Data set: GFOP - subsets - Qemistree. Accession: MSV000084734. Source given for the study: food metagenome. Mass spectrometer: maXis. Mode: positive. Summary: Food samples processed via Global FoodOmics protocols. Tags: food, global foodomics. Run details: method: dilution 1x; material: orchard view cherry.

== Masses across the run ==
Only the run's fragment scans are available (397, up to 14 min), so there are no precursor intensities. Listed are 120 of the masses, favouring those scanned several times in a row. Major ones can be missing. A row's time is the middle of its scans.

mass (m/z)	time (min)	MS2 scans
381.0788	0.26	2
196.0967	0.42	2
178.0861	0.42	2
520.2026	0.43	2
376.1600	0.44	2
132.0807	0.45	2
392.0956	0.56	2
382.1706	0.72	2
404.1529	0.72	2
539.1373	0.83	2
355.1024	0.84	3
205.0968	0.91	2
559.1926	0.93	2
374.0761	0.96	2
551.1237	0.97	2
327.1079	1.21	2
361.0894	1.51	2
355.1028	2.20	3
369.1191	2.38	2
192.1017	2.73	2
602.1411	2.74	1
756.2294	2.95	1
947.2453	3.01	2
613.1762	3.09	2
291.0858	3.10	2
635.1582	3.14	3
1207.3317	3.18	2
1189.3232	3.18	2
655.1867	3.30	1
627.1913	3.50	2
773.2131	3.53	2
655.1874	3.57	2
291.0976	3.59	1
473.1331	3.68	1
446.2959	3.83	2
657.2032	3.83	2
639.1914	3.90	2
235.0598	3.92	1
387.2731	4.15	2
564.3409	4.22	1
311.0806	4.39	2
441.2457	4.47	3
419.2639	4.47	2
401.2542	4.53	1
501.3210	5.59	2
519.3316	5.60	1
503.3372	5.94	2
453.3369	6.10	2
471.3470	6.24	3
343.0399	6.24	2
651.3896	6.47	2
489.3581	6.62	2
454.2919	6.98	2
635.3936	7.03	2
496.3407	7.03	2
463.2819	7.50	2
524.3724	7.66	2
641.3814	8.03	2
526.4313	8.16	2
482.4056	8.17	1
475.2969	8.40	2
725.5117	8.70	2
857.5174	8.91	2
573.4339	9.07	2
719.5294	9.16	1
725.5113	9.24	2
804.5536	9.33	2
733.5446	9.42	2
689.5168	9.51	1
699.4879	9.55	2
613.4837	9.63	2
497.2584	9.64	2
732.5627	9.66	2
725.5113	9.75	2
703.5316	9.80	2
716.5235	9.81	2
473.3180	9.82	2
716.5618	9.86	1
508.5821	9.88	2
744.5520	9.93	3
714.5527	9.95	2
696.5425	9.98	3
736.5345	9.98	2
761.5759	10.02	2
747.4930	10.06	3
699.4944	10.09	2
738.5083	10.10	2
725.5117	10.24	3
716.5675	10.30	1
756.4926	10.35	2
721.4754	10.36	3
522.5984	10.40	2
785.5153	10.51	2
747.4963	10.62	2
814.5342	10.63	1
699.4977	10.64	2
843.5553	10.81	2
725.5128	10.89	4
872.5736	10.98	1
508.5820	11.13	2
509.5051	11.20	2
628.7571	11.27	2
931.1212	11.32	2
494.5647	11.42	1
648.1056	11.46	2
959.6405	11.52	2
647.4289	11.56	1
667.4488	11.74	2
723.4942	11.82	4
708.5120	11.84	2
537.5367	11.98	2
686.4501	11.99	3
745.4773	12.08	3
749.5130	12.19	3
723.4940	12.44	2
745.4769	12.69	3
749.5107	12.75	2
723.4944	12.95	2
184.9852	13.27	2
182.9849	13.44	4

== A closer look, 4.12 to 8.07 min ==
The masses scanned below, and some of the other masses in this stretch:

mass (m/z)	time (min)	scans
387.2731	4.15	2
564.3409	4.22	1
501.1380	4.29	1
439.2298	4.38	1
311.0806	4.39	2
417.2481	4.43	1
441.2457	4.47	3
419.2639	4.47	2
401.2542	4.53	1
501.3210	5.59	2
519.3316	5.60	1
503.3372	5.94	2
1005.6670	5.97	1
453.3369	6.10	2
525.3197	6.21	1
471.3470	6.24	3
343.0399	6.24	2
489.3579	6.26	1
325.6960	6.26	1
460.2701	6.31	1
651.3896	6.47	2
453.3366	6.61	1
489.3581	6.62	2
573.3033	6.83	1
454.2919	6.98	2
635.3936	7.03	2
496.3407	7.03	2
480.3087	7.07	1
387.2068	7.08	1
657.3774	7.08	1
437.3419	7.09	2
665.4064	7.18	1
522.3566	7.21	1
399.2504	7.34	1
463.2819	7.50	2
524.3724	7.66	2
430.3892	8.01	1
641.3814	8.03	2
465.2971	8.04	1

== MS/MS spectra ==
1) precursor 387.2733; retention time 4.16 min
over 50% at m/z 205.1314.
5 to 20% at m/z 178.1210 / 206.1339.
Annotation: Composition C20H36N4NaO2+; not identified further.
Peaks: 205.1314 C10H18N2NaO+

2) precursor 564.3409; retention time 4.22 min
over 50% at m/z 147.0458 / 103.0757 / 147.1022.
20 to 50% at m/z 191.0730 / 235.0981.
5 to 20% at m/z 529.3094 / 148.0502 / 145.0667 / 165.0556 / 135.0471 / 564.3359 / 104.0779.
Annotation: Ion formula probably C24H54NO11S+.
Peaks: 564.3359 C24H54NO11S+ (precursor) | 191.0730 C8H15O3S+ | 147.1022 C7H15O3+ | 135.0471 C5H11O2S+ | 103.0757 C5H11O2+

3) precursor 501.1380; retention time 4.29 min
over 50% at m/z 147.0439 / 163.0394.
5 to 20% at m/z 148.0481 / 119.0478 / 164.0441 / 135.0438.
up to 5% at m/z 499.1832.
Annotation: C25H25O11+; most likely C25H24O11 as [M+H]+. No structure assigned. Class: Organooxygen compounds.
Structure candidates for C25H24O11 [M+H]+, most likely first: O=C(C=Cc1ccc(O)c(O)c1)OC1CC(O)(C(=O)O)CC(O)C1OC(=O)C=Cc1ccc(O)cc1, p=0.06 | O=C(C=Cc1cccc(O)c1)OC1CC(O)(C(=O)O)CC(O)C1OC(=O)C=Cc1ccc(O)c(O)c1, p=0.06 | something else, p=0.88
Peaks: 163.0394 C9H7O3+ | 147.0439 C9H7O2+ | 135.0438 C8H7O2+

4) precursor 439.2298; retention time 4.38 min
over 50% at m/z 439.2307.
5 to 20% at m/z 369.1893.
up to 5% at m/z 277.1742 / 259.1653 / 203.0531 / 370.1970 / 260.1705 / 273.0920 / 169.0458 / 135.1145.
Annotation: C21H36NaO8+; most likely C21H36O8 as [M+Na]+. No structure assigned. Class: Prenol lipids.
Peaks: 439.2307 C21H36NaO8+ (precursor) | 259.1653 C15H24NaO2+ | 203.0531 C6H12NaO6+

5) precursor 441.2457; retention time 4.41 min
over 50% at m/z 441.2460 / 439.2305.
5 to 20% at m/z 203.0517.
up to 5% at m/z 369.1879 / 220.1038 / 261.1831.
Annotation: C21H38NaO8+; most likely C21H38O8 as [M+Na]+. No structure assigned.

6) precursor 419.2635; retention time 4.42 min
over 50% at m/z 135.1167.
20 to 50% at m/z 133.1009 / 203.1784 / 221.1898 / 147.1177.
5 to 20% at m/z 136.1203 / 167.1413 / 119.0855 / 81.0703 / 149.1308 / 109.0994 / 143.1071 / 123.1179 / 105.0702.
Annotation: Comes out with scan 5, and the two masses fit one molecule, C21H38O8, as [M+Na]+ there and [M+H]+ here. That would make the ion C21H39O8+.
Peaks: 221.1898 C15H25O+ | 203.1784 C15H23+ | 143.1071 C8H15O2+ | 135.1167 C10H15+ | 133.1009 C10H13+ | 119.0855 C9H11+ | 105.0702 C8H9+ | 81.0703 C6H9+

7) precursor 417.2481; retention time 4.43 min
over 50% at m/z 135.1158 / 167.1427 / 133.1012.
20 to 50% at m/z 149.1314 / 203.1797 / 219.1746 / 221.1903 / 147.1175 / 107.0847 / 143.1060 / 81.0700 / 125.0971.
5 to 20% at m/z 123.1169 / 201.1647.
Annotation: Elutes with scan 4, and together they fit one molecule, C21H36O8, as [M+Na]+ there and [M+H]+ here. That would make the ion C21H37O8+.
Peaks: 221.1903 C15H25O+ | 219.1746 C15H23O+ | 203.1797 C15H23+ | 201.1647 C15H21+ | 167.1427 C11H19O+ | 149.1314 C11H17+ | 147.1175 C11H15+ | 143.1060 C8H15O2+ | 135.1158 C10H15+ | 133.1012 C10H13+ | 123.1169 C9H15+ | 107.0847 C8H11+ | 81.0700 C6H9+

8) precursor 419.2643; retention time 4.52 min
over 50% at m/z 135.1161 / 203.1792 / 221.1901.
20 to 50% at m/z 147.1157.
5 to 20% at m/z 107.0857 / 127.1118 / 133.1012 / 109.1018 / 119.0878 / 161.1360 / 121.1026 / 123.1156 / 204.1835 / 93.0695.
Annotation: Appears at about the same time as scan 5, and together they fit one molecule, C21H38O8, as [M+Na]+ there and [M+H]+ here. The ion is then C21H39O8+.
Peaks: 221.1901 C15H25O+ | 203.1792 C15H23+ | 135.1161 C10H15+ | 133.1012 C10H13+ | 109.1018 C8H13+ | 107.0857 C8H11+ | 93.0695 C7H9+

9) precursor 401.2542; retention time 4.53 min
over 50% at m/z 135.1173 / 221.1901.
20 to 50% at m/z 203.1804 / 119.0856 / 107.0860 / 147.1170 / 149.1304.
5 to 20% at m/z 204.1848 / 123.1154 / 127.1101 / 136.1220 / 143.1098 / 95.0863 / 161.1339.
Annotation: C21H37O7+; most likely C21H36O7 as [M+H]+. No structure assigned.
Peaks: 221.1901 C15H25O+ | 147.1170 C11H15+ | 135.1173 C10H15+ | 119.0856 C9H11+ | 107.0860 C8H11+ | 95.0863 C7H11+

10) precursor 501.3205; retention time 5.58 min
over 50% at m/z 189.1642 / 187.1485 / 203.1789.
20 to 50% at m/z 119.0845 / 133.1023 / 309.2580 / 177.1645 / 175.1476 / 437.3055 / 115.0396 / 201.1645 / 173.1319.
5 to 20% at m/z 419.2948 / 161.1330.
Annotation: C30H45O6+; most likely C30H44O6 as [M+H]+. No structure assigned.
Peaks: 437.3055 C29H41O3+ (CH2O2 + H2O lost) | 419.2948 C29H39O2+ | 309.2580 C23H33+ | 203.1789 C15H23+ | 201.1645 C15H21+ | 189.1642 C14H21+ | 187.1485 C14H19+ | 177.1645 C13H21+ | 175.1476 C13H19+ | 173.1319 C13H17+ | 161.1330 C12H17+ | 119.0845 C9H11+ | 115.0396 C5H7O3+

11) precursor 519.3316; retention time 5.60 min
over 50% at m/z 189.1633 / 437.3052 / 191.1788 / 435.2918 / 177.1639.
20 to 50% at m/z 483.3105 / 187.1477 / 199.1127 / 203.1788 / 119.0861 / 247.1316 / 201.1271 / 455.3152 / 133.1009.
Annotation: C30H47O7+; most likely C30H46O7 as [M+H]+. No structure assigned.
Structure candidates for C30H46O7 [M+H]+, most likely first: jaligonic acid, CC1(C(=O)O)CCC2(C(=O)O)CCC3(C)C(=CCC4C5(C)CC(O)C(O)C(C)(CO)C5CCC43C)C2C1, p=0.06 | CC1(C(=O)O)CC2C3=CCC4C5(C)CCC(O)C(C)(CO)C5CCC4(C)C3(C)CCC2(C(=O)O)CC1O, p=0.05 | something else, p=0.89
Peaks: 483.3105 C30H43O5+ (2 H2O lost) | 455.3152 C29H43O4+ (CH2O2 + H2O lost) | 437.3052 C29H41O3+ | 247.1316 C15H19O3+ | 203.1788 C15H23+ | 201.1271 C14H17O+ | 191.1788 C14H23+ | 189.1633 C14H21+ | 187.1477 C14H19+ | 177.1639 C13H21+ | 133.1009 C10H13+ | 119.0861 C9H11+

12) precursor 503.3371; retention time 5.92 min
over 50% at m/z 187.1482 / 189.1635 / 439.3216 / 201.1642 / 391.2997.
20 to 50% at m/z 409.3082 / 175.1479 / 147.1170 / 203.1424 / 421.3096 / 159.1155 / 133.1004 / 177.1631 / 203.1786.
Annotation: C30H47O6+; most likely C30H46O6 as [M+H]+. No structure assigned.
Peaks: 439.3216 C29H43O3+ (CH2O2 + H2O lost) | 421.3096 C29H41O2+ | 409.3082 C28H41O2+ (C2H6O4 lost) | 391.2997 C28H39O+ | 203.1786 C15H23+ | 203.1424 C14H19O+ | 201.1642 C15H21+ | 189.1635 C14H21+ | 187.1482 C14H19+ | 177.1631 C13H21+ | 175.1479 C13H19+ | 147.1170 C11H15+ | 133.1004 C10H13+

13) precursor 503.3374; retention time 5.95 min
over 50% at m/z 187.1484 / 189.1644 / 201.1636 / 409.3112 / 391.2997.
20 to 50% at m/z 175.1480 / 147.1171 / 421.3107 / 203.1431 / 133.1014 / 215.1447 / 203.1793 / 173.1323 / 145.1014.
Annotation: C30H47O6+; most likely C30H46O6 as [M+H]+. No structure assigned.
Peaks: 421.3107 C29H41O2+ | 409.3112 C28H41O2+ (C2H6O4 lost) | 391.2997 C28H39O+ | 203.1793 C15H23+ | 203.1431 C14H19O+ | 201.1636 C15H21+ | 189.1644 C14H21+ | 187.1484 C14H19+ | 175.1480 C13H19+ | 173.1323 C13H17+ | 147.1171 C11H15+ | 145.1014 C11H13+ | 133.1014 C10H13+

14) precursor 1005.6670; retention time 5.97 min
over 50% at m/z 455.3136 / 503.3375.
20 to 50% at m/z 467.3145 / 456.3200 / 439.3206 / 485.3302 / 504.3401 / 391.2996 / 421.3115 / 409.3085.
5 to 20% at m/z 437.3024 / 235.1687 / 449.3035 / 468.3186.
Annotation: Elutes with scan 12, and the two masses fit one molecule, C30H46O6, as [M+H]+ there and [2M+H]+ here. The ion is then C60H93O12+.
Peaks: 503.3375 C30H47O6+ | 485.3302 C23H49O10+ | 467.3145 C30H43O4+ | 455.3136 C29H43O4+ | 449.3035 C30H41O3+ | 439.3206 C29H43O3+ | 437.3024 C29H41O3+ | 421.3115 C29H41O2+ | 409.3085 C28H41O2+ | 391.2996 C28H39O+ | 235.1687 C15H23O2+

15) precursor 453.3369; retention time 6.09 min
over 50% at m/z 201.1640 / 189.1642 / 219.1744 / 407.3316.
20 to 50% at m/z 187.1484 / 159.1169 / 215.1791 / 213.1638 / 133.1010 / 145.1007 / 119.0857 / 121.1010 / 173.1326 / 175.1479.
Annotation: Composition C30H45O3+; not identified further. Class: Prenol lipids.
Peaks: 407.3316 C29H43O+ (CH2O2 lost) | 219.1744 C15H23O+ | 215.1791 C16H23+ | 213.1638 C16H21+ | 201.1640 C15H21+ | 189.1642 C14H21+ | 187.1484 C14H19+ | 175.1479 C13H19+ | 173.1326 C13H17+ | 159.1169 C12H15+ | 145.1007 C11H13+ | 133.1010 C10H13+ | 121.1010 C9H13+ | 119.0857 C9H11+

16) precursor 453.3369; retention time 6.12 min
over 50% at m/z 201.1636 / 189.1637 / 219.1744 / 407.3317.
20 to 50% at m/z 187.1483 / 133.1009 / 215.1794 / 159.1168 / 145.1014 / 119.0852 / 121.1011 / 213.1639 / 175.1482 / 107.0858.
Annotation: Composition C30H45O3+; not identified further. Class: Prenol lipids.
Peaks: 407.3317 C29H43O+ (CH2O2 lost) | 219.1744 C15H23O+ | 215.1794 C16H23+ | 213.1639 C16H21+ | 201.1636 C15H21+ | 189.1637 C14H21+ | 187.1483 C14H19+ | 175.1482 C13H19+ | 159.1168 C12H15+ | 145.1014 C11H13+ | 133.1009 C10H13+ | 121.1011 C9H13+ | 119.0852 C9H11+ | 107.0858 C8H11+

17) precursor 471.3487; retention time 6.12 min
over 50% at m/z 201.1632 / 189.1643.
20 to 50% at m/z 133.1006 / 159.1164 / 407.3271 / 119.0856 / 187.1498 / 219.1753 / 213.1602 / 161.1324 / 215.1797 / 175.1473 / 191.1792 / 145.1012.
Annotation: C30H47O4+; most likely C30H46O4 as [M+H]+. No structure assigned. Class: Prenol lipids.
Structure candidates, most likely first: CC1(C)CCC2(C(=O)O)CCC3(C)C(=CCC4C5(C)CCC(=O)C(C)(CO)C5CCC43C)C2C1 as [M+H]+, p=0.06 | C=C(C)C1CCC2(C(=O)O)CCC3(C)C(CCC4C5(C)CCC(=O)C(C)(C)C5C(O)CC43C)C12 as [M+H]+, p=0.06 | Asiatic Acid, CC1CCC2(C(=O)O)CCC3(C)C(=CCC4C5(C)CC(O)C(O)C(C)(CO)C5CCC43C)C2C1C as [M+H-H2O]+, p=0.03 | something else, p=0.85
Peaks: 219.1753 C15H23O+ | 215.1797 C16H23+ | 201.1632 C15H21+ | 191.1792 C14H23+ | 189.1643 C14H21+ | 175.1473 C13H19+ | 161.1324 C12H17+ | 159.1164 C12H15+ | 145.1012 C11H13+ | 133.1006 C10H13+ | 119.0856 C9H11+

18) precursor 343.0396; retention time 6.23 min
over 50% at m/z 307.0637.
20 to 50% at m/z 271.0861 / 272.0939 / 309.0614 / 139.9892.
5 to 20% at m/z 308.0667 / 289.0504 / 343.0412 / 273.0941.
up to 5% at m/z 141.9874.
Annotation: Best structure, with high confidence: Boscalid, O=C(Nc1ccccc1-c1ccc(Cl)cc1)c1cccnc1Cl (C18H12Cl2N2O, [M+H]+). Class: Benzene and substituted derivatives.
Structure candidates for C18H12Cl2N2O [M+H]+, most likely first: Boscalid, O=C(Nc1ccccc1-c1ccc(Cl)cc1)c1cccnc1Cl, p=0.91 | something else, p=0.09
Peaks: 343.0412 C18H13Cl2N2O+ (precursor) | 307.0637 C18H12ClN2O+ (HCl lost) | 139.9892 C6H3ClNO+ (*C(=O)c1cccnc1Cl)

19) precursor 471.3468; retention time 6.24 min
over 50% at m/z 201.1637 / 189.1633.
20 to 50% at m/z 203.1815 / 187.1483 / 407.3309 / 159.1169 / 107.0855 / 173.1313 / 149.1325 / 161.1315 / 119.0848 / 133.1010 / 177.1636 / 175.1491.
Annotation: C30H47O4+; most likely C30H46O4 as [M+H]+. No structure assigned. Class: Prenol lipids.
Structure candidates, most likely first: CC1(C)CCC2(C(=O)O)CCC3(C)C(=CCC4C5(C)CCC(=O)C(C)(CO)C5CCC43C)C2C1 as [M+H]+, p=0.06 | C=C(C)C1CCC2(C(=O)O)CCC3(C)C(CCC4C5(C)CCC(=O)C(C)(C)C5C(O)CC43C)C12 as [M+H]+, p=0.06 | Asiatic Acid, CC1CCC2(C(=O)O)CCC3(C)C(=CCC4C5(C)CC(O)C(O)C(C)(CO)C5CCC43C)C2C1C as [M+H-H2O]+, p=0.03 | something else, p=0.85
Peaks: 407.3309 C29H43O+ (CH2O2 + H2O lost) | 201.1637 C15H21+ | 189.1633 C14H21+ | 187.1483 C14H19+ | 177.1636 C13H21+ | 161.1315 C12H17+ | 159.1169 C12H15+ | 149.1325 C11H17+ | 133.1010 C10H13+ | 119.0848 C9H11+ | 107.0855 C8H11+

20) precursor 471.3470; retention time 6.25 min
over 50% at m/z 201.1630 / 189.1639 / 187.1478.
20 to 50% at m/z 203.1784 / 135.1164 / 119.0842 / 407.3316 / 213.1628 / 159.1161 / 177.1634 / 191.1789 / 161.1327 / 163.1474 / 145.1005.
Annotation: Composition C30H47O4+; not identified further. Class: Prenol lipids.
Peaks: 407.3316 C29H43O+ (CH2O2 + H2O lost) | 213.1628 C16H21+ | 203.1784 C15H23+ | 201.1630 C15H21+ | 191.1789 C14H23+ | 189.1639 C14H21+ | 187.1478 C14H19+ | 177.1634 C13H21+ | 163.1474 C12H19+ | 161.1327 C12H17+ | 159.1161 C12H15+ | 145.1005 C11H13+ | 135.1164 C10H15+

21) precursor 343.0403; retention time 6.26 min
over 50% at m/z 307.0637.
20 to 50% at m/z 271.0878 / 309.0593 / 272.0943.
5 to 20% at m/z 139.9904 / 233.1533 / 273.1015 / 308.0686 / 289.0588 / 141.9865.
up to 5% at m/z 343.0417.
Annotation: Best structure, with high confidence: Boscalid, O=C(Nc1ccccc1-c1ccc(Cl)cc1)c1cccnc1Cl (C18H12Cl2N2O, [M+H]+).
Structure candidates for C18H12Cl2N2O [M+H]+, most likely first: Boscalid, O=C(Nc1ccccc1-c1ccc(Cl)cc1)c1cccnc1Cl, p=0.90 | something else, p=0.10
Peaks: 343.0417 C18H13Cl2N2O+ (precursor) | 307.0637 C18H12ClN2O+ (HCl lost) | 273.1015 C18H13N2O+ (Cl2 lost) | 139.9904 C6H3ClNO+ (*C(=O)c1cccnc1Cl)

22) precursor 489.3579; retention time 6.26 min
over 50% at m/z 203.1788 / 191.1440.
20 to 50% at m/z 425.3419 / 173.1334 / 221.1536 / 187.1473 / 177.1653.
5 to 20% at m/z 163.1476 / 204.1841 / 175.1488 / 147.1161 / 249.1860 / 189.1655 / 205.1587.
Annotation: [M+H]+ of C30H48O5; a weak lead is bayogenin, CC1(C)CCC2(C(=O)O)CCC3(C)C(=CCC4C5(C)CC(O)C(O)C(C)(CO)C5CCC43C)C2C1 or something close to it.
Structure candidates for C30H48O5 [M+H]+, most likely first: bayogenin, CC1(C)CCC2(C(=O)O)CCC3(C)C(=CCC4C5(C)CC(O)C(O)C(C)(CO)C5CCC43C)C2C1, p=0.33 | Asiatic Acid, CC1CCC2(C(=O)O)CCC3(C)C(=CCC4C5(C)CC(O)C(O)C(C)(CO)C5CCC43C)C2C1C, p=0.21 | CC1CCC2(C(=O)O)CCC3(C)C(=CCC4C5(CO)CC(O)C(O)C(C)(C)C5CCC43C)C2C1C, p=0.03 | something else, p=0.43
Peaks: 425.3419 C29H45O2+ (CH2O2 + H2O lost) | 249.1860 C16H25O2+ | 221.1536 C14H21O2+ | 205.1587 C14H21O+ | 203.1788 C15H23+ | 187.1473 C14H19+ | 175.1488 C13H19+ | 163.1476 C12H19+ | 147.1161 C11H15+

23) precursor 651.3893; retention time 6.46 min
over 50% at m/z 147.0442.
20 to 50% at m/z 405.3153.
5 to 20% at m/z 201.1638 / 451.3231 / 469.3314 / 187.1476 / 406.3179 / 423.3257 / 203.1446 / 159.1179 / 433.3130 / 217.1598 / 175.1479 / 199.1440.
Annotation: Formula: undetermined. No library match.

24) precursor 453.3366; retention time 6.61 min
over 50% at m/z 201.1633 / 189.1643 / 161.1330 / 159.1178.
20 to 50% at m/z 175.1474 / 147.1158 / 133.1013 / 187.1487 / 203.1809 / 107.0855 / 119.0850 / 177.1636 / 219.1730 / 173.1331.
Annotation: Composition C30H45O3+; not identified further.
Peaks: 219.1730 C15H23O+ | 201.1633 C15H21+ | 189.1643 C14H21+ | 187.1487 C14H19+ | 177.1636 C13H21+ | 175.1474 C13H19+ | 173.1331 C13H17+ | 161.1330 C12H17+ | 147.1158 C11H15+ | 133.1013 C10H13+ | 119.0850 C9H11+ | 107.0855 C8H11+

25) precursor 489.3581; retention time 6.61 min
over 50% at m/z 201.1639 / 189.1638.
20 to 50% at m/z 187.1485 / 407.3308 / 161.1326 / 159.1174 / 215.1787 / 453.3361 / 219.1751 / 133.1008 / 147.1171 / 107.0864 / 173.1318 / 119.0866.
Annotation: [M+H]+ of C30H48O5; probably euscaphic acid, CC1CCC2(C(=O)O)CCC3(C)C(=CCC4C5(C)CC(O)C(O)C(C)(C)C5CCC43C)C2C1(C)O or a near isomer. Class: Prenol lipids.
Structure candidates for C30H48O5 [M+H]+, most likely first: euscaphic acid, CC1CCC2(C(=O)O)CCC3(C)C(=CCC4C5(C)CC(O)C(O)C(C)(C)C5CCC43C)C2C1(C)O, p=0.27 | arjunic acid, CC1(C)CCC2(C(=O)O)CCC3(C)C(=CCC4C5(C)CC(O)C(O)C(C)(C)C5CCC43C)C2C1O, p=0.07 | CC(C(=O)O)C1(O)CCC2C3=CCC4C5(C)CC(O)C(O)C(C)(C)C5CCC4(C)C3(C)CCC21C, p=0.04 | CC1(C)CCC2(C(=O)O)CCC3(C)C(=CCC4C5(C)CC(O)C(O)C(C)(C)C5CCC43C)C2(O)C1, p=0.04 | something else, p=0.58
Peaks: 453.3361 C30H45O3+ (2 H2O lost) | 407.3308 C29H43O+ | 219.1751 C15H23O+ | 215.1787 C16H23+ | 201.1639 C15H21+ | 189.1638 C14H21+ | 187.1485 C14H19+ | 173.1318 C13H17+ | 161.1326 C12H17+ | 159.1174 C12H15+ | 147.1171 C11H15+ | 133.1008 C10H13+ | 107.0864 C8H11+

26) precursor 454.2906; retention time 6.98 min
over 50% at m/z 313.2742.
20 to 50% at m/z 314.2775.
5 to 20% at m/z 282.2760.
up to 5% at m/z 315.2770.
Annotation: LPE 16:0, C21H44NO7P, [M+H]+; lysophosphatidylethanolamine by its class-specific fragments.
Peaks: 313.2742 C19H37O3+

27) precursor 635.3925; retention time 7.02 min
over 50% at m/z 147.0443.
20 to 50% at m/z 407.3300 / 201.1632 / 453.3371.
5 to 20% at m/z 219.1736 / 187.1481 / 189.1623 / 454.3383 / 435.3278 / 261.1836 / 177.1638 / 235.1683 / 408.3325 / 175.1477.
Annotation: C39H55O7+; most likely C39H54O7 as [M+H]+. No structure assigned.
Structure candidates for C39H54O7 [M+H]+, most likely first: 3-O-Coumaroylarjunolic acid, CC1(C)CCC2(C(=O)O)CCC3(C)C(=CCC4C5(C)CC(O)C(OC(=O)C=Cc6ccc(O)cc6)C(C)(CO)C5CCC43C)C2C1, p=0.07 | 3-O-trans-p-coumaroyltormentic acid, CC1CCC2(C(=O)O)CCC3(C)C(=CCC4C5(C)CC(O)C(OC(=O)C=Cc6ccc(O)cc6)C(C)(C)C5CCC43C)C2C1(C)O, p=0.05 | 3-O-Coumaroylasiatic acid, CC1CCC2(C(=O)O)CCC3(C)C(=CCC4C5(C)CC(O)C(OC(=O)C=Cc6ccc(O)cc6)C(C)(CO)C5CCC43C)C2C1C, p=0.04 | CC1(C)CCC2(C(=O)O)CCC3(C)C(=CCC4C5(C)CC(O)C(O)C(C)(COC(=O)C=Cc6ccc(O)cc6)C5CCC43C)C2C1, p=0.04 | something else, p=0.80
Peaks: 453.3371 C30H45O3+ | 435.3278 C30H43O2+ | 407.3300 C29H43O+ | 261.1836 C17H25O2+ | 235.1683 C15H23O2+ | 219.1736 C15H23O+ | 201.1632 C15H21+ | 187.1481 C14H19+ | 177.1638 C13H21+ | 175.1477 C13H19+ | 147.0443 C9H7O2+

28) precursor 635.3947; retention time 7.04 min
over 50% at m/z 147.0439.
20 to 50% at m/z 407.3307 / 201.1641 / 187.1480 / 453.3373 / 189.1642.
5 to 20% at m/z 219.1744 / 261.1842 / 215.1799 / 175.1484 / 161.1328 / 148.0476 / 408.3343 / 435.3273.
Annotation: C39H55O7+; most likely C39H54O7 as [M+H]+. No structure assigned.
Peaks: 453.3373 C30H45O3+ | 435.3273 C30H43O2+ | 407.3307 C29H43O+ | 261.1842 C17H25O2+ | 219.1744 C15H23O+ | 215.1799 C16H23+ | 201.1641 C15H21+ | 189.1642 C14H21+ | 187.1480 C14H19+ | 175.1484 C13H19+ | 161.1328 C12H17+ | 147.0439 C9H7O2+

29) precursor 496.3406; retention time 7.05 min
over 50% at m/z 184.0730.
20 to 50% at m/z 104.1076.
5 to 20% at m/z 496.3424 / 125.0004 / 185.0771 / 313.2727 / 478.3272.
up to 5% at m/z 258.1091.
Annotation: lysophosphatidylcholine; LPC 16:0; C24H50NO7P; [M+H]+.
Peaks: 496.3424 C24H51NO7P+ (precursor) | 478.3272 C24H49NO6P+ (H2O lost) | 313.2727 C19H37O3+ | 258.1091 C8H21NO6P+ | 184.0730 C5H15NO4P+ | 125.0004 C2H6O4P+ | 104.1076 C5H14NO+

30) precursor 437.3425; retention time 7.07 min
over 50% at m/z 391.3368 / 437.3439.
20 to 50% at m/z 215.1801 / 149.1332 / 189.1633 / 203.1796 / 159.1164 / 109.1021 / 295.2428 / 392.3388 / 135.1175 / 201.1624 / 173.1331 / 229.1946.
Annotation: Composition C30H45O2+; not identified further. Class: Prenol lipids.
Peaks: 437.3439 C30H45O2+ (precursor) | 391.3368 C29H43+ (CH2O2 lost) | 295.2428 C22H31+ | 229.1946 C17H25+ | 215.1801 C16H23+ | 203.1796 C15H23+ | 201.1624 C15H21+ | 189.1633 C14H21+ | 173.1331 C13H17+ | 159.1164 C12H15+ | 149.1332 C11H17+ | 135.1175 C10H15+

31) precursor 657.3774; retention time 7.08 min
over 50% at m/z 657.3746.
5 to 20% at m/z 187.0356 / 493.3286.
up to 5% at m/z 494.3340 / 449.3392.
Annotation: Elutes with scan 27, and together they fit one molecule, C39H54O7, as [M+H]+ there and [M+Na]+ here. So this ion is probably C39H54NaO7+.
Peaks: 657.3746 C39H54NaO7+ (precursor) | 187.0356 C9H8NaO3+

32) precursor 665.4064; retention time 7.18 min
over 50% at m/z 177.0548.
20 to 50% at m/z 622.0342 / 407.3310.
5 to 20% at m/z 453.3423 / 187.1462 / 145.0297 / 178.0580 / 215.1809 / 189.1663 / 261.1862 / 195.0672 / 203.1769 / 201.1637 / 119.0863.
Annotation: Ion formula probably C40H57O8+. This scan alone may not settle the call.

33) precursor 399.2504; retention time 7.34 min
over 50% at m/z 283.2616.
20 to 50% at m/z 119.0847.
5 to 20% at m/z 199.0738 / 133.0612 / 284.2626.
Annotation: Ion formula probably C23H36NaO4+.

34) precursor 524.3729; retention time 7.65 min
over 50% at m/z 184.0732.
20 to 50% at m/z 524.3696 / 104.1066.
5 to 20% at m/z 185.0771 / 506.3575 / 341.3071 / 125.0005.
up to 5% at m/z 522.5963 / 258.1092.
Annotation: LPC 18:0, C26H54NO7P, [M+H]+; lysophosphatidylcholine by its class-specific fragments. The spectrum gives chain length, not branching or attachment site.
Peaks: 524.3696 C26H55NO7P+ (precursor) | 506.3575 C26H53NO6P+ (H2O lost) | 258.1092 C8H21NO6P+ | 184.0732 C5H15NO4P+ | 125.0005 C2H6O4P+ | 104.1066 C5H14NO+

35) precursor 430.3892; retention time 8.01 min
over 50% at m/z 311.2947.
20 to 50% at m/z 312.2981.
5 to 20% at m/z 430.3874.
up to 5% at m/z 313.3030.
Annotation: [M]+ of C25H52NO4; a weak lead is bis(2-hydroxyethyl)-methyl-(2-octadecanoyloxyethyl)azanium, CCCCCCCCCCCCCCCCCC(=O)OCC[N+](C)(CCO)CCO or something close to it.
Peaks: 430.3874 C25H52NO4+ (precursor) | 311.2947 C20H39O2+

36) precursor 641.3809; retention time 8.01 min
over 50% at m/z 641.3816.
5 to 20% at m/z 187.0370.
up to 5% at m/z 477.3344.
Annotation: Ion formula probably C39H54NaO6+.
Peaks: 641.3816 C39H54NaO6+ (precursor) | 187.0370 C9H8NaO3+

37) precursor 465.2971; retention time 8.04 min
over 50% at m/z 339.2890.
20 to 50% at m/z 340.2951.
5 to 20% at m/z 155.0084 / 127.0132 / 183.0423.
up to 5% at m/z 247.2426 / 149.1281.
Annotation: C23H46O7P+; most likely C23H45O7P as [M+H]+. No structure assigned. Class: Glycerophospholipids.
Structure candidates for C23H45O7P [M+H]+, most likely first: CCCCCCCCC=CCCCCCCCC(=O)OCC(O)COP(=O)(O)OCC, p=0.48 | CCCCCCCCC=CCCCCCCCC(=O)OCC(O)COP(=O)(OC)OC, p=0.19 | something else, p=0.33
Peaks: 339.2890 C21H39O3+ | 247.2426 C18H31+ | 183.0423 C5H12O5P+

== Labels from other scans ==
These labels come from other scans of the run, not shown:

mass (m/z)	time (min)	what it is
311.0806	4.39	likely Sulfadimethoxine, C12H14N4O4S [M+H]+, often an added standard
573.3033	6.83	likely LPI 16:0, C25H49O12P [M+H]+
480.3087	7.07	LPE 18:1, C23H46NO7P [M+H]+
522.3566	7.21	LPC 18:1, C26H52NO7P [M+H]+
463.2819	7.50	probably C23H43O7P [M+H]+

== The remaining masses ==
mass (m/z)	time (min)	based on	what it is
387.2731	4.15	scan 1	C20H36N4NaO2+
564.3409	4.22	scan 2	tentatively C24H54NO11S+
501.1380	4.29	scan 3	probably C25H24O11 [M+H]+
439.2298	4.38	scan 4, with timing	probably [M+Na]+ of the molecule that gives 417.2481 (C21H36O8)
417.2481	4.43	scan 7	probably C21H36O8 [M+H]+
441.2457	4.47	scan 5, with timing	probably [M+Na]+ of the molecule that gives 419.2639 (C21H38O8)
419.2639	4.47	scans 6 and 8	probably C21H38O8 [M+H]+
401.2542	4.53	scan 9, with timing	probably [M+H-H2O]+ of the molecule that gives 419.2639 (C21H38O8)
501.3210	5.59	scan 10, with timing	probably [M+H-H2O]+ of the molecule that gives 519.3316 (C30H46O7)
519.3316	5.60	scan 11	probably C30H46O7 [M+H]+
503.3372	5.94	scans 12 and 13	probably C30H46O6 [M+H]+
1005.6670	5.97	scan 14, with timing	probably [2M+H]+ of the molecule that gives 503.3372 (C30H46O6)
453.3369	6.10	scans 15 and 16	C30H45O3+
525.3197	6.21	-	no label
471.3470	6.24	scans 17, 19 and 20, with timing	probably [M+H-H2O]+ of the molecule that gives 489.3579 (tentatively bayogenin or an isomer)
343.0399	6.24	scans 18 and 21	Boscalid, C18H12Cl2N2O [M+H]+
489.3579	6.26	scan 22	tentatively bayogenin or an isomer, C30H48O5 [M+H]+
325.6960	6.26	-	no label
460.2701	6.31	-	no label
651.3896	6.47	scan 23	no label
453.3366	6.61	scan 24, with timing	probably [M+H-2H2O]+ of the molecule that gives 489.3581 (likely euscaphic acid or an isomer)
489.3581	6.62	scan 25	likely euscaphic acid or an isomer, C30H48O5 [M+H]+
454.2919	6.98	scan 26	LPE 16:0, C21H44NO7P [M+H]+
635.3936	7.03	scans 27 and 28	probably C39H54O7 [M+H]+
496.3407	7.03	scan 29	LPC 16:0, C24H50NO7P [M+H]+
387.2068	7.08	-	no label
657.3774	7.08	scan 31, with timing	probably [M+Na]+ of the molecule that gives 635.3936 (C39H54O7)
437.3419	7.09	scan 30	C30H45O2+
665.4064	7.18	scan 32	tentatively C40H57O8+
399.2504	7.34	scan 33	tentatively C23H36NaO4+
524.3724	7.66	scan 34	LPC 18:0, C26H54NO7P [M+H]+
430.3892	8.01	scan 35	tentatively bis(2-hydroxyethyl)-methyl-(2-octadecanoyloxyethyl)azanium or an isomer, C25H52NO4 [M]+, usually a lab contaminant
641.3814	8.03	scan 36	tentatively C39H54NaO6+
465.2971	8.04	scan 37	probably C23H45O7P [M+H]+

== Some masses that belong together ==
- At 4.43 min, 2 masses probably come from one molecule, C21H36O8: 417.2481 [M+H]+ and 439.2298 [M+Na]+.
- At 4.47 min, 3 masses probably come from one molecule, C21H38O8: 419.2639 [M+H]+, 441.2457 [M+Na]+ and 401.2542 [M+H-H2O]+.
- At 5.60 min, 2 masses probably come from one molecule, C30H46O7: 519.3316 [M+H]+ and 501.3210 [M+H-H2O]+.
- At 5.94 min, 2 masses probably come from one molecule, C30H46O6: 503.3372 [M+H]+ and 1005.6670 [2M+H]+.
- At 6.26 min, 2 masses probably come from one molecule, tentatively bayogenin or an isomer (C30H48O5): 489.3579 [M+H]+ and 471.3470 [M+H-H2O]+.
- At 6.62 min, 2 masses probably come from one molecule, likely euscaphic acid or an isomer (C30H48O5): 489.3581 [M+H]+ and 453.3366 [M+H-2H2O]+.
- At 7.03 min, 2 masses probably come from one molecule, C39H54O7: 635.3936 [M+H]+ and 657.3774 [M+Na]+.